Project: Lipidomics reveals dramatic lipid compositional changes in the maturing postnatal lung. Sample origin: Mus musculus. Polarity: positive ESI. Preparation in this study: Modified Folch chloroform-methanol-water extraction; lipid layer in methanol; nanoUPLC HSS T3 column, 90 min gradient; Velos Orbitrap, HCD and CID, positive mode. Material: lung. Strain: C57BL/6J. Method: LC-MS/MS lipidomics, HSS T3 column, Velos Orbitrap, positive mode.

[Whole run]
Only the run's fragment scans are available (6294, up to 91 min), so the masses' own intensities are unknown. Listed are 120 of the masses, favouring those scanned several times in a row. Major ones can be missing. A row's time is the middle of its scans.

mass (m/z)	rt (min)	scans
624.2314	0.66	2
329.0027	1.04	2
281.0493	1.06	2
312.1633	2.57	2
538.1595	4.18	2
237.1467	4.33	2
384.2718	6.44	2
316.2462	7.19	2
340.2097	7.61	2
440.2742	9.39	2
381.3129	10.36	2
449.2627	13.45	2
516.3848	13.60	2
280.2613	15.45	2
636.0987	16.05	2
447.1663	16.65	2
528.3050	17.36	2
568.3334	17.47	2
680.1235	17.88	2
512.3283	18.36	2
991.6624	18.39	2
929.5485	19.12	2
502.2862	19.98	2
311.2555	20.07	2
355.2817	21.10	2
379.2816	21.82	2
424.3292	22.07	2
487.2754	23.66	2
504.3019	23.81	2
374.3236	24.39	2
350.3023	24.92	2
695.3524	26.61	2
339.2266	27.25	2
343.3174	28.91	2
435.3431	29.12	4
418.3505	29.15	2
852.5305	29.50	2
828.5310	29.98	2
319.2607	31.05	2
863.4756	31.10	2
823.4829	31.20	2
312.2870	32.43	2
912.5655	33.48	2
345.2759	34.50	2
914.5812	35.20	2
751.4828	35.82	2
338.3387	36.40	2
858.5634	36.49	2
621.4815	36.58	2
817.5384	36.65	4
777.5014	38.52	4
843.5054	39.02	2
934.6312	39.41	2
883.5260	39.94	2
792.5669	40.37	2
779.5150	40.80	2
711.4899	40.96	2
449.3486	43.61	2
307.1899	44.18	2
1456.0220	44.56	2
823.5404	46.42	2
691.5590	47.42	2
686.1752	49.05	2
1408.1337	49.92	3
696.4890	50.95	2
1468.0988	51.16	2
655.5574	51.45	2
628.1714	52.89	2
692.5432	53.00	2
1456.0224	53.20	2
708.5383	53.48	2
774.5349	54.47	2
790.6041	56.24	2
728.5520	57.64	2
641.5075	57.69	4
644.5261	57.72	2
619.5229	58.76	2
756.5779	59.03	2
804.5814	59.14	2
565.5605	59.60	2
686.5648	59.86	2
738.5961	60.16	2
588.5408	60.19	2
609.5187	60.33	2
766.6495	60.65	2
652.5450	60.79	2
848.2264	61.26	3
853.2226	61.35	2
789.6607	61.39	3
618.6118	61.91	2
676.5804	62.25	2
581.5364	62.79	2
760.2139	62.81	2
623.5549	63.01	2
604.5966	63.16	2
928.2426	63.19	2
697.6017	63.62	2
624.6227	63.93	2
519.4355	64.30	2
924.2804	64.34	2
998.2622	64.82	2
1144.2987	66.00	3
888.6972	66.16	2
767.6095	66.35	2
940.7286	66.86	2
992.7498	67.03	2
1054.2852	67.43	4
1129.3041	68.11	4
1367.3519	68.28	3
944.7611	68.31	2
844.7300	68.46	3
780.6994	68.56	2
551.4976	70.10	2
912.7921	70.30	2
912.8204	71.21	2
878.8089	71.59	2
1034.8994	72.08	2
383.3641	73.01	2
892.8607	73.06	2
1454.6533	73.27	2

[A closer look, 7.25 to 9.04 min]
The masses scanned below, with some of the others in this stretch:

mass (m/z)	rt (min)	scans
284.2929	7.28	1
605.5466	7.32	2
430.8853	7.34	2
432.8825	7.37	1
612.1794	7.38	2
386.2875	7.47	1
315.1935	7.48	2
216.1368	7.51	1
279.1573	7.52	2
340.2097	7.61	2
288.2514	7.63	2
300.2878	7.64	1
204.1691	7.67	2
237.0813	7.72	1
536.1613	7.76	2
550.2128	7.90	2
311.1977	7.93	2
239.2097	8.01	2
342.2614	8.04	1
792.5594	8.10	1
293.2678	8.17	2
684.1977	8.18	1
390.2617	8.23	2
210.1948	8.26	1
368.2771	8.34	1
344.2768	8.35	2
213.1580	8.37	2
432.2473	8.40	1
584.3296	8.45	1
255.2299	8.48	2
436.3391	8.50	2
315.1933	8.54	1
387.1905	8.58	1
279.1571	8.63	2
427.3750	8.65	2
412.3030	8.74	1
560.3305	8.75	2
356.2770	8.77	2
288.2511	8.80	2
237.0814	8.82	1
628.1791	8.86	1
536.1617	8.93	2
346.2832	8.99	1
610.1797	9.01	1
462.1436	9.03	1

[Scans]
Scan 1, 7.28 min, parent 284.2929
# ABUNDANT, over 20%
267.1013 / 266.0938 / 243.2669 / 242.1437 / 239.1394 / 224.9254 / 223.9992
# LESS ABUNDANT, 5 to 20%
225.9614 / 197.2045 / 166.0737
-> Best ion formula, uncertain: C18H38NO+. Much of the strong signal is not assigned to this ion.

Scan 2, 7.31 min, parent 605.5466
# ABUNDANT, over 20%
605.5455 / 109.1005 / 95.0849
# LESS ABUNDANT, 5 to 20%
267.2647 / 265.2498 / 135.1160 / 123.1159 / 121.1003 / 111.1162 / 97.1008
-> Ion formula C39H73O4+; adduct and structure open. Confidence 1.00.
Fragment ions:
  605.5455 precursor
  265.2498 C18H33O+
  135.1160 C10H15+
  123.1159 C9H15+
  121.1003 C9H13+
  111.1162 C8H15+
  109.1005 C8H13+
  97.1008 C7H13+
  95.0849 C7H11+

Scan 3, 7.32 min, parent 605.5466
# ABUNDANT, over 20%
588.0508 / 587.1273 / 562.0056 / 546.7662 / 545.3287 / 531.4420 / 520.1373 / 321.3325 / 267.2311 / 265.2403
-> Ion formula C39H73O4+; adduct and structure open. A better scan would help confirm this. Much of the strong signal is not assigned to this ion.

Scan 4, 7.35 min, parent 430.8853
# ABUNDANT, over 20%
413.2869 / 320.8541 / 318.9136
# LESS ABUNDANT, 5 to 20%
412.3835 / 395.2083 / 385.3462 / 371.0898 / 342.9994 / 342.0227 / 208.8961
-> Likely inorganic or metal-containing ion. A better scan would help confirm this. Confidence 0.78.

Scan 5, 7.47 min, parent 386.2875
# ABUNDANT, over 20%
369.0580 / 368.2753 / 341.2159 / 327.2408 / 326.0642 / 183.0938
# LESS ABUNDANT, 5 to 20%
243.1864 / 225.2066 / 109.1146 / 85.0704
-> Best ion formula, uncertain: C21H40NO5+. Much of the strong signal is not assigned to this ion.

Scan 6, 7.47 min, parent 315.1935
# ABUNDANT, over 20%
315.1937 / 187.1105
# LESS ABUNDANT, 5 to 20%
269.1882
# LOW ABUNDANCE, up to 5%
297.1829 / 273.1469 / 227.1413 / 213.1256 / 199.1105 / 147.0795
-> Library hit: 1,4a-dimethyl-9-oxo-7-propan-2-yl-3,4,10,10a-tetrahydro-2H-phenanthrene-1-carboxylic acid; C20H26O3; [M+H]+; CC(C)c1ccc2c(c1)C(=O)CC1C(C)(C(=O)O)CCCC21C.
Fragment ions:
  315.1937 precursor
  273.1469 C17H21O3+
  269.1882 C19H25O+
  227.1413 C16H19O+
  213.1256 C15H17O+
  199.1105 C14H15O+
  187.1105 C13H15O+
  147.0795 C10H11O+

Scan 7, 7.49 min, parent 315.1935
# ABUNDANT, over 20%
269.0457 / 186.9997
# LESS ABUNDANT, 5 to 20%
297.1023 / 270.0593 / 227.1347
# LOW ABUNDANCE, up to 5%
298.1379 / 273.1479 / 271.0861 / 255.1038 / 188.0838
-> Ion formula C20H27O3+; adduct and structure open. A better scan would help confirm this. Much of the strong signal is not assigned to this ion.

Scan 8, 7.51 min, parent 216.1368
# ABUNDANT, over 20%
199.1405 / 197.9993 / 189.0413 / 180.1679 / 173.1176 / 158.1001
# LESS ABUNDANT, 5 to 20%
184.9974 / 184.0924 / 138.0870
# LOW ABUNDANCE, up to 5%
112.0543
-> Best ion formula, uncertain: C14H18NO+. A better scan would help confirm this. Much of the strong signal is not assigned to this ion.

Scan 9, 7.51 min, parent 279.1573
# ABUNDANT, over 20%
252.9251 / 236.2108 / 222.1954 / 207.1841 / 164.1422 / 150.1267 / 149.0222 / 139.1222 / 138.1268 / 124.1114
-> Best ion formula, uncertain: C16H23O4+.

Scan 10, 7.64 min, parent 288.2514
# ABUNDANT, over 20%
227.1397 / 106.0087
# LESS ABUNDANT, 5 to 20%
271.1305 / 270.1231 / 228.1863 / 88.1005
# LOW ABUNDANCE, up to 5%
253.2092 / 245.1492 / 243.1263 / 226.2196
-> Ion formula C16H34NO3+; adduct and structure open. A better scan would help confirm this. Much of the strong signal is not assigned to this ion.

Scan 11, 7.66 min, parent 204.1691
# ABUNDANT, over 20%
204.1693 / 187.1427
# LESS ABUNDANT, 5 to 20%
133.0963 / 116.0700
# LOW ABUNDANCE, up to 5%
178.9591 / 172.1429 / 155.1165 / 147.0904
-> Ion formula C9H22N3O2+; adduct and structure open. Confidence 0.99.
Fragment ions:
  204.1693 precursor
  187.1427 C9H19N2O2+
  133.0963 C5H13N2O2+
  116.0700 C5H10NO2+
Candidates for C9H21N3O2 [M+H]+, with the chance of each:
  methyl N-[3-(4-aminobutylamino)propyl]carbamate, COC(=O)NCCCNCCCCN: 0.10
  NCCCNCCCCNC(=O)CO (in silico): 0.03
  methyl N-[4-(3-aminopropylamino)butyl]carbamate, COC(=O)NCCCCNCCCN (in silico): 0.03
  none of these: 0.84

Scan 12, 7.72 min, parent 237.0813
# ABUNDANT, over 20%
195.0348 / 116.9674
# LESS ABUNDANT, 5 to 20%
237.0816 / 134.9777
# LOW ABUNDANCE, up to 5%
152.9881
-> Likely inorganic or metal-containing ion. Confidence 0.93.

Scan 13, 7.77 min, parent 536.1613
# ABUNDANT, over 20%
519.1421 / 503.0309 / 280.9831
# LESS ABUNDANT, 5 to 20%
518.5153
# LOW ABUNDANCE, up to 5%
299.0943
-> Likely siloxane background ion. A better scan would help confirm this. Confidence 0.93.

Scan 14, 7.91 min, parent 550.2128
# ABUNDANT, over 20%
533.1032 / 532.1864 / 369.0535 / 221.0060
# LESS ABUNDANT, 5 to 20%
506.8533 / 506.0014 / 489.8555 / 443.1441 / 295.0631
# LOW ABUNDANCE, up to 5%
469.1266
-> Likely siloxane background ion. A better scan would help confirm this. Confidence 0.93.

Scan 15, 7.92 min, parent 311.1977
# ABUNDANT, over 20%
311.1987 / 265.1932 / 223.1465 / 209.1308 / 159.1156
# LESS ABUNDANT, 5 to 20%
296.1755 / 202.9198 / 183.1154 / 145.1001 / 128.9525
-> Ion formula C21H27O2+; adduct and structure open. Confidence 1.00.
Fragment ions:
  311.1987 precursor
  296.1755 C20H24O2+•
  265.1932 C20H25+
  223.1465 C17H19+
  209.1308 C16H17+
  183.1154 C14H15+
  159.1156 C12H15+
  145.1001 C11H13+

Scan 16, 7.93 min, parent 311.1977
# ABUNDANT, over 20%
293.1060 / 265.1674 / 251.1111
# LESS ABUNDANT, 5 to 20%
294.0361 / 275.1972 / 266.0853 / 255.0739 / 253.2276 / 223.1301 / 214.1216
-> Ion formula C21H27O2+; adduct and structure open. A better scan would help confirm this. Much of the strong signal is not assigned to this ion.

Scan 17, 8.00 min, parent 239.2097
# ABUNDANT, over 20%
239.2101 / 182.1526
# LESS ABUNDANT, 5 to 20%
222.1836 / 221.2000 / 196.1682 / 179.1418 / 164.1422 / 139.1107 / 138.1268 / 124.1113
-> C14H27N2O+; most likely C14H26N2O as [M+H]+. No structure assigned. Confidence 0.71.
Fragment ions:
  239.2101 precursor
  222.1836 C14H24NO+
  221.2000 C14H25N2+
  196.1682 C12H22NO+
  182.1526 C11H20NO+
  179.1418 C12H19O+
  164.1422 C11H18N+
  139.1107 C9H15O+
  138.1268 C9H16N+
  124.1113 C8H14N+

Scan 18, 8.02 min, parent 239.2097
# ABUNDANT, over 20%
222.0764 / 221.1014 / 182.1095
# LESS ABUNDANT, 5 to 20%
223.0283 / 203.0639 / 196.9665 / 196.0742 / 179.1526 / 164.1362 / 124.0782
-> Ion formula C14H27N2O+; adduct and structure open. A better scan would help confirm this. Much of the strong signal is not assigned to this ion.

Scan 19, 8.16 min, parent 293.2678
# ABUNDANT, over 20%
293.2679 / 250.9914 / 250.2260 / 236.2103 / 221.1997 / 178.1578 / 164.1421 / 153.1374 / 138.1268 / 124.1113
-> C17H33N4+; most likely C17H32N4 as [M+H]+. No structure assigned. Confidence 0.95.
Fragment ions:
  293.2679 precursor
  250.2260 C15H28N3+
  236.2103 C14H26N3+
  221.1997 C14H25N2+
  178.1578 C12H20N+
  164.1421 C11H18N+
  153.1374 C9H17N2+
  138.1268 C9H16N+
  124.1113 C8H14N+

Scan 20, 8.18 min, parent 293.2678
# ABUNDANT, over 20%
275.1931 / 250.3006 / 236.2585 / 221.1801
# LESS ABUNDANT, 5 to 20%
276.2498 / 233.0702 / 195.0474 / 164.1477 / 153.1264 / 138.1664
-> Ion formula C17H33N4+; adduct and structure open. A better scan would help confirm this. Much of the strong signal is not assigned to this ion.

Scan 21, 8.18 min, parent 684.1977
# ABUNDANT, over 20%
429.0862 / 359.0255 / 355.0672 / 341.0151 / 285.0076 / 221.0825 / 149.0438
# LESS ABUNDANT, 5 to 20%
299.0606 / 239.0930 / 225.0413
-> Likely siloxane background ion. Confidence 0.95.

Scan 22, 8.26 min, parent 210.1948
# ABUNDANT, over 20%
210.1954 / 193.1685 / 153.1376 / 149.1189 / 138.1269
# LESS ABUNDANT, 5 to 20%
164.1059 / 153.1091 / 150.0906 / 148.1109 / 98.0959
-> C12H24N3+; most likely C12H23N3 as [M+H]+. No structure assigned. Confidence 0.84.
Fragment ions:
  210.1954 precursor
  193.1685 C12H21N2+
  153.1376 C9H17N2+
  149.1189 C10H15N+•
  138.1269 C9H16N+
  98.0959 C6H12N+

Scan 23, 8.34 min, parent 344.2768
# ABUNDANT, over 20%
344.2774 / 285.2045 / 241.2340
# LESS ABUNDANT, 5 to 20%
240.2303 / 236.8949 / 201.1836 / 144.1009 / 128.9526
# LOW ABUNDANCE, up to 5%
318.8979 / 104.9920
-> Ion formula C19H38NO4+; adduct and structure open. Confidence 0.94.
Fragment ions:
  344.2774 precursor
  285.2045 C16H29O4+
  240.2303 C15H30NO+
  201.1836 C12H25O2+
  144.1009 C7H14NO2+

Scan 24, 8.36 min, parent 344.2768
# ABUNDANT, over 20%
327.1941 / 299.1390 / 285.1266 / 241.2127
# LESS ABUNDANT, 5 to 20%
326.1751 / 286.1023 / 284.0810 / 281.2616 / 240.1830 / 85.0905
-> Best ion formula, uncertain: C19H38NO4+. Much of the strong signal is not assigned to this ion.

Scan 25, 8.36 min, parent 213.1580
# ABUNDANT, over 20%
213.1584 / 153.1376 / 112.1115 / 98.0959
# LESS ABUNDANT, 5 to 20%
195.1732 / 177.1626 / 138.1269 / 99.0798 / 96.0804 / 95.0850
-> C11H21N2O2+; most likely C11H20N2O2 as [M+H]+. No structure assigned. Confidence 0.88.
Fragment ions:
  213.1584 precursor
  153.1376 C9H17N2+
  138.1269 C9H16N+
  112.1115 C7H14N+
  99.0798 C6H11O+
  98.0959 C6H12N+
  96.0804 C6H10N+
  95.0850 C7H11+

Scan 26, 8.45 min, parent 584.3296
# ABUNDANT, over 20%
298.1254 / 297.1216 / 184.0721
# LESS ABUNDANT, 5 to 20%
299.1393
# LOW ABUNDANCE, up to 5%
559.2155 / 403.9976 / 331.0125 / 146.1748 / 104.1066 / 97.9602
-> Best ion formula, uncertain: C30H51NO8P+. Confidence 0.88. Class: Glycerophospholipids.
Fragment ions:
  299.1393 C15H24O4P+
  184.0721 C5H15NO4P+
  104.1066 C5H14NO+

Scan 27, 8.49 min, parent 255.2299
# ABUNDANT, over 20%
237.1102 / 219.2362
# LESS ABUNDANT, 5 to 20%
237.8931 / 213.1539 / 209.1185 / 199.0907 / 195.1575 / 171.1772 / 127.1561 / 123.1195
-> Ion formula C16H31O2+; adduct and structure open. A better scan would help confirm this. Much of the strong signal is not assigned to this ion.

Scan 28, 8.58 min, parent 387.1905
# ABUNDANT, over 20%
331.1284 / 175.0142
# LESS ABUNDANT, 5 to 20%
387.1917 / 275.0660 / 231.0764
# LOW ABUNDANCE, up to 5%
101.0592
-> Losses from the precursor: C4H8 to 331.1284. Candidate ion formulas, none certain: C19H32O6P+, score 0.17. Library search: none.

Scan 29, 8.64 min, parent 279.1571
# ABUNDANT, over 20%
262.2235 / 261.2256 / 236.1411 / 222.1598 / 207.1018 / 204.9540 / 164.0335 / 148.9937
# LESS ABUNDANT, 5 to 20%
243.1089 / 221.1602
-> Best ion formula, uncertain: C16H23O4+. A better scan would help confirm this. Much of the strong signal is not assigned to this ion.

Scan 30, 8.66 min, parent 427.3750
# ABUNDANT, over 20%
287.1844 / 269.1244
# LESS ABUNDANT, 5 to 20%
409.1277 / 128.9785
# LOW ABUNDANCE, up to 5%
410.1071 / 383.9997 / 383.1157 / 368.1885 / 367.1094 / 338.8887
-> Ion formula C26H51O4+; adduct and structure open. A better scan would help confirm this. Much of the strong signal is not assigned to this ion.

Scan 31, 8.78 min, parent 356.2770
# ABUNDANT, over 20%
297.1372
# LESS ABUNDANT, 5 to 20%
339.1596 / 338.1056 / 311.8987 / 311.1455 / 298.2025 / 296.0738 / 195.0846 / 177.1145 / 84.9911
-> Ion formula C20H38NO4+; adduct and structure open. A better scan would help confirm this. Much of the strong signal is not assigned to this ion.

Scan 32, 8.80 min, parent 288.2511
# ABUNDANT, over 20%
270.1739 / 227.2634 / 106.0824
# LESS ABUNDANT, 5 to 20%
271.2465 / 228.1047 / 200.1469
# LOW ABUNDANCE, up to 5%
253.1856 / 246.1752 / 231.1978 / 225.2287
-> Best ion formula, uncertain: C16H34NO3+. Much of the strong signal is not assigned to this ion.

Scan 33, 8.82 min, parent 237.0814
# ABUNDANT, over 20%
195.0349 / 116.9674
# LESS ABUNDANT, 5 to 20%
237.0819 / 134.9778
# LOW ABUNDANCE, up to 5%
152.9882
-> Likely inorganic or metal-containing ion. Confidence 0.93.

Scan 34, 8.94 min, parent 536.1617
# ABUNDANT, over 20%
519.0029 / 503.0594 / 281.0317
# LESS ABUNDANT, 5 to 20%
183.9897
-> Likely siloxane background ion. A better scan would help confirm this. Confidence 0.93.

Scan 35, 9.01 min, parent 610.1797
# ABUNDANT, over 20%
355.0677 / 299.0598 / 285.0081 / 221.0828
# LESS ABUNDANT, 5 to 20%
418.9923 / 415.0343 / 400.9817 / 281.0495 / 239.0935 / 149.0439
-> Likely siloxane background ion. Confidence 0.95.

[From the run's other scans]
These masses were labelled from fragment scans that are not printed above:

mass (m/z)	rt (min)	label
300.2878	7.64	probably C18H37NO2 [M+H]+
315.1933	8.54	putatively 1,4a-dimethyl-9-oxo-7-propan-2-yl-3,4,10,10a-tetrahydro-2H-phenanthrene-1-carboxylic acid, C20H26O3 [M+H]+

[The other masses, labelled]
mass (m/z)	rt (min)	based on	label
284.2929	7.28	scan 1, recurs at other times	tentatively C18H38NO+ (the spectrum may be mixed) (perhaps background, or a peak's tail)
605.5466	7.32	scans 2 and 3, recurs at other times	C39H73O4+ (perhaps background, or a peak's tail)
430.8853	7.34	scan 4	probably an inorganic or metal-containing ion
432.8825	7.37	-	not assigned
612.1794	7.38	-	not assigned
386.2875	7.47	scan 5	tentatively C21H40NO5+ (the spectrum may be mixed)
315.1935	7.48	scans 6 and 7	putatively 1,4a-dimethyl-9-oxo-7-propan-2-yl-3,4,10,10a-tetrahydro-2H-phenanthrene-1-carboxylic acid, C20H26O3 [M+H]+
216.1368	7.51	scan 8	tentatively C14H18NO+ (the spectrum may be mixed)
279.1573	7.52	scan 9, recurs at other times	tentatively C16H23O4+ (perhaps background, or a peak's tail)
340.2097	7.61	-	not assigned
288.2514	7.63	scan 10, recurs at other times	probably C16H34NO3+ (the spectrum may be mixed) (perhaps background, or a peak's tail)
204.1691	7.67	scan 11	C9H22N3O2+
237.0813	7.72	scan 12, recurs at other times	probably an inorganic or metal-containing ion (perhaps background, or a peak's tail)
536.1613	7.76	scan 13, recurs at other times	probably a siloxane background ion (perhaps background, or a peak's tail)
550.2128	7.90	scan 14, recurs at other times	probably a siloxane background ion (perhaps background, or a peak's tail)
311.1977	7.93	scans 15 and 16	C21H27O2+
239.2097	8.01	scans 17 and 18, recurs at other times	probably C14H26N2O [M+H]+ (perhaps background, or a peak's tail)
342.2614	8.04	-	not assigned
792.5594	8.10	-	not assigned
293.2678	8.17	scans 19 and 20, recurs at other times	probably C17H32N4 [M+H]+ (perhaps background, or a peak's tail)
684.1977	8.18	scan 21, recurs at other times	probably a siloxane background ion (perhaps background, or a peak's tail)
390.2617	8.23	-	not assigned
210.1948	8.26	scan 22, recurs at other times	probably C12H23N3 [M+H]+ (perhaps background, or a peak's tail)
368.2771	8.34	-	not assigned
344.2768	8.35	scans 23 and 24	C19H38NO4+
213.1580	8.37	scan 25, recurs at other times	probably C11H20N2O2 [M+H]+ (perhaps background, or a peak's tail)
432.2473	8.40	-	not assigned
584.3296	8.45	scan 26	tentatively C30H51NO8P+
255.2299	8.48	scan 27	probably C16H31O2+ (the spectrum may be mixed)
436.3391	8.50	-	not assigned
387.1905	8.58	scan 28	not assigned
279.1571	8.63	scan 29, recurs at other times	tentatively C16H23O4+ (the spectrum may be mixed) (perhaps background, or a peak's tail)
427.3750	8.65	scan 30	probably C26H51O4+ (the spectrum may be mixed)
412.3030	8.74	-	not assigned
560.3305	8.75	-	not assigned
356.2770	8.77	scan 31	probably C20H38NO4+ (the spectrum may be mixed)
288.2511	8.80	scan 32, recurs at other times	tentatively C16H34NO3+ (the spectrum may be mixed) (perhaps background, or a peak's tail)
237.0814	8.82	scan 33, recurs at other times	probably an inorganic or metal-containing ion (perhaps background, or a peak's tail)
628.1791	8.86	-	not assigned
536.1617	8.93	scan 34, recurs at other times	probably a siloxane background ion (perhaps background, or a peak's tail)
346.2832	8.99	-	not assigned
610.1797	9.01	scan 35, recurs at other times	probably a siloxane background ion (perhaps background, or a peak's tail)
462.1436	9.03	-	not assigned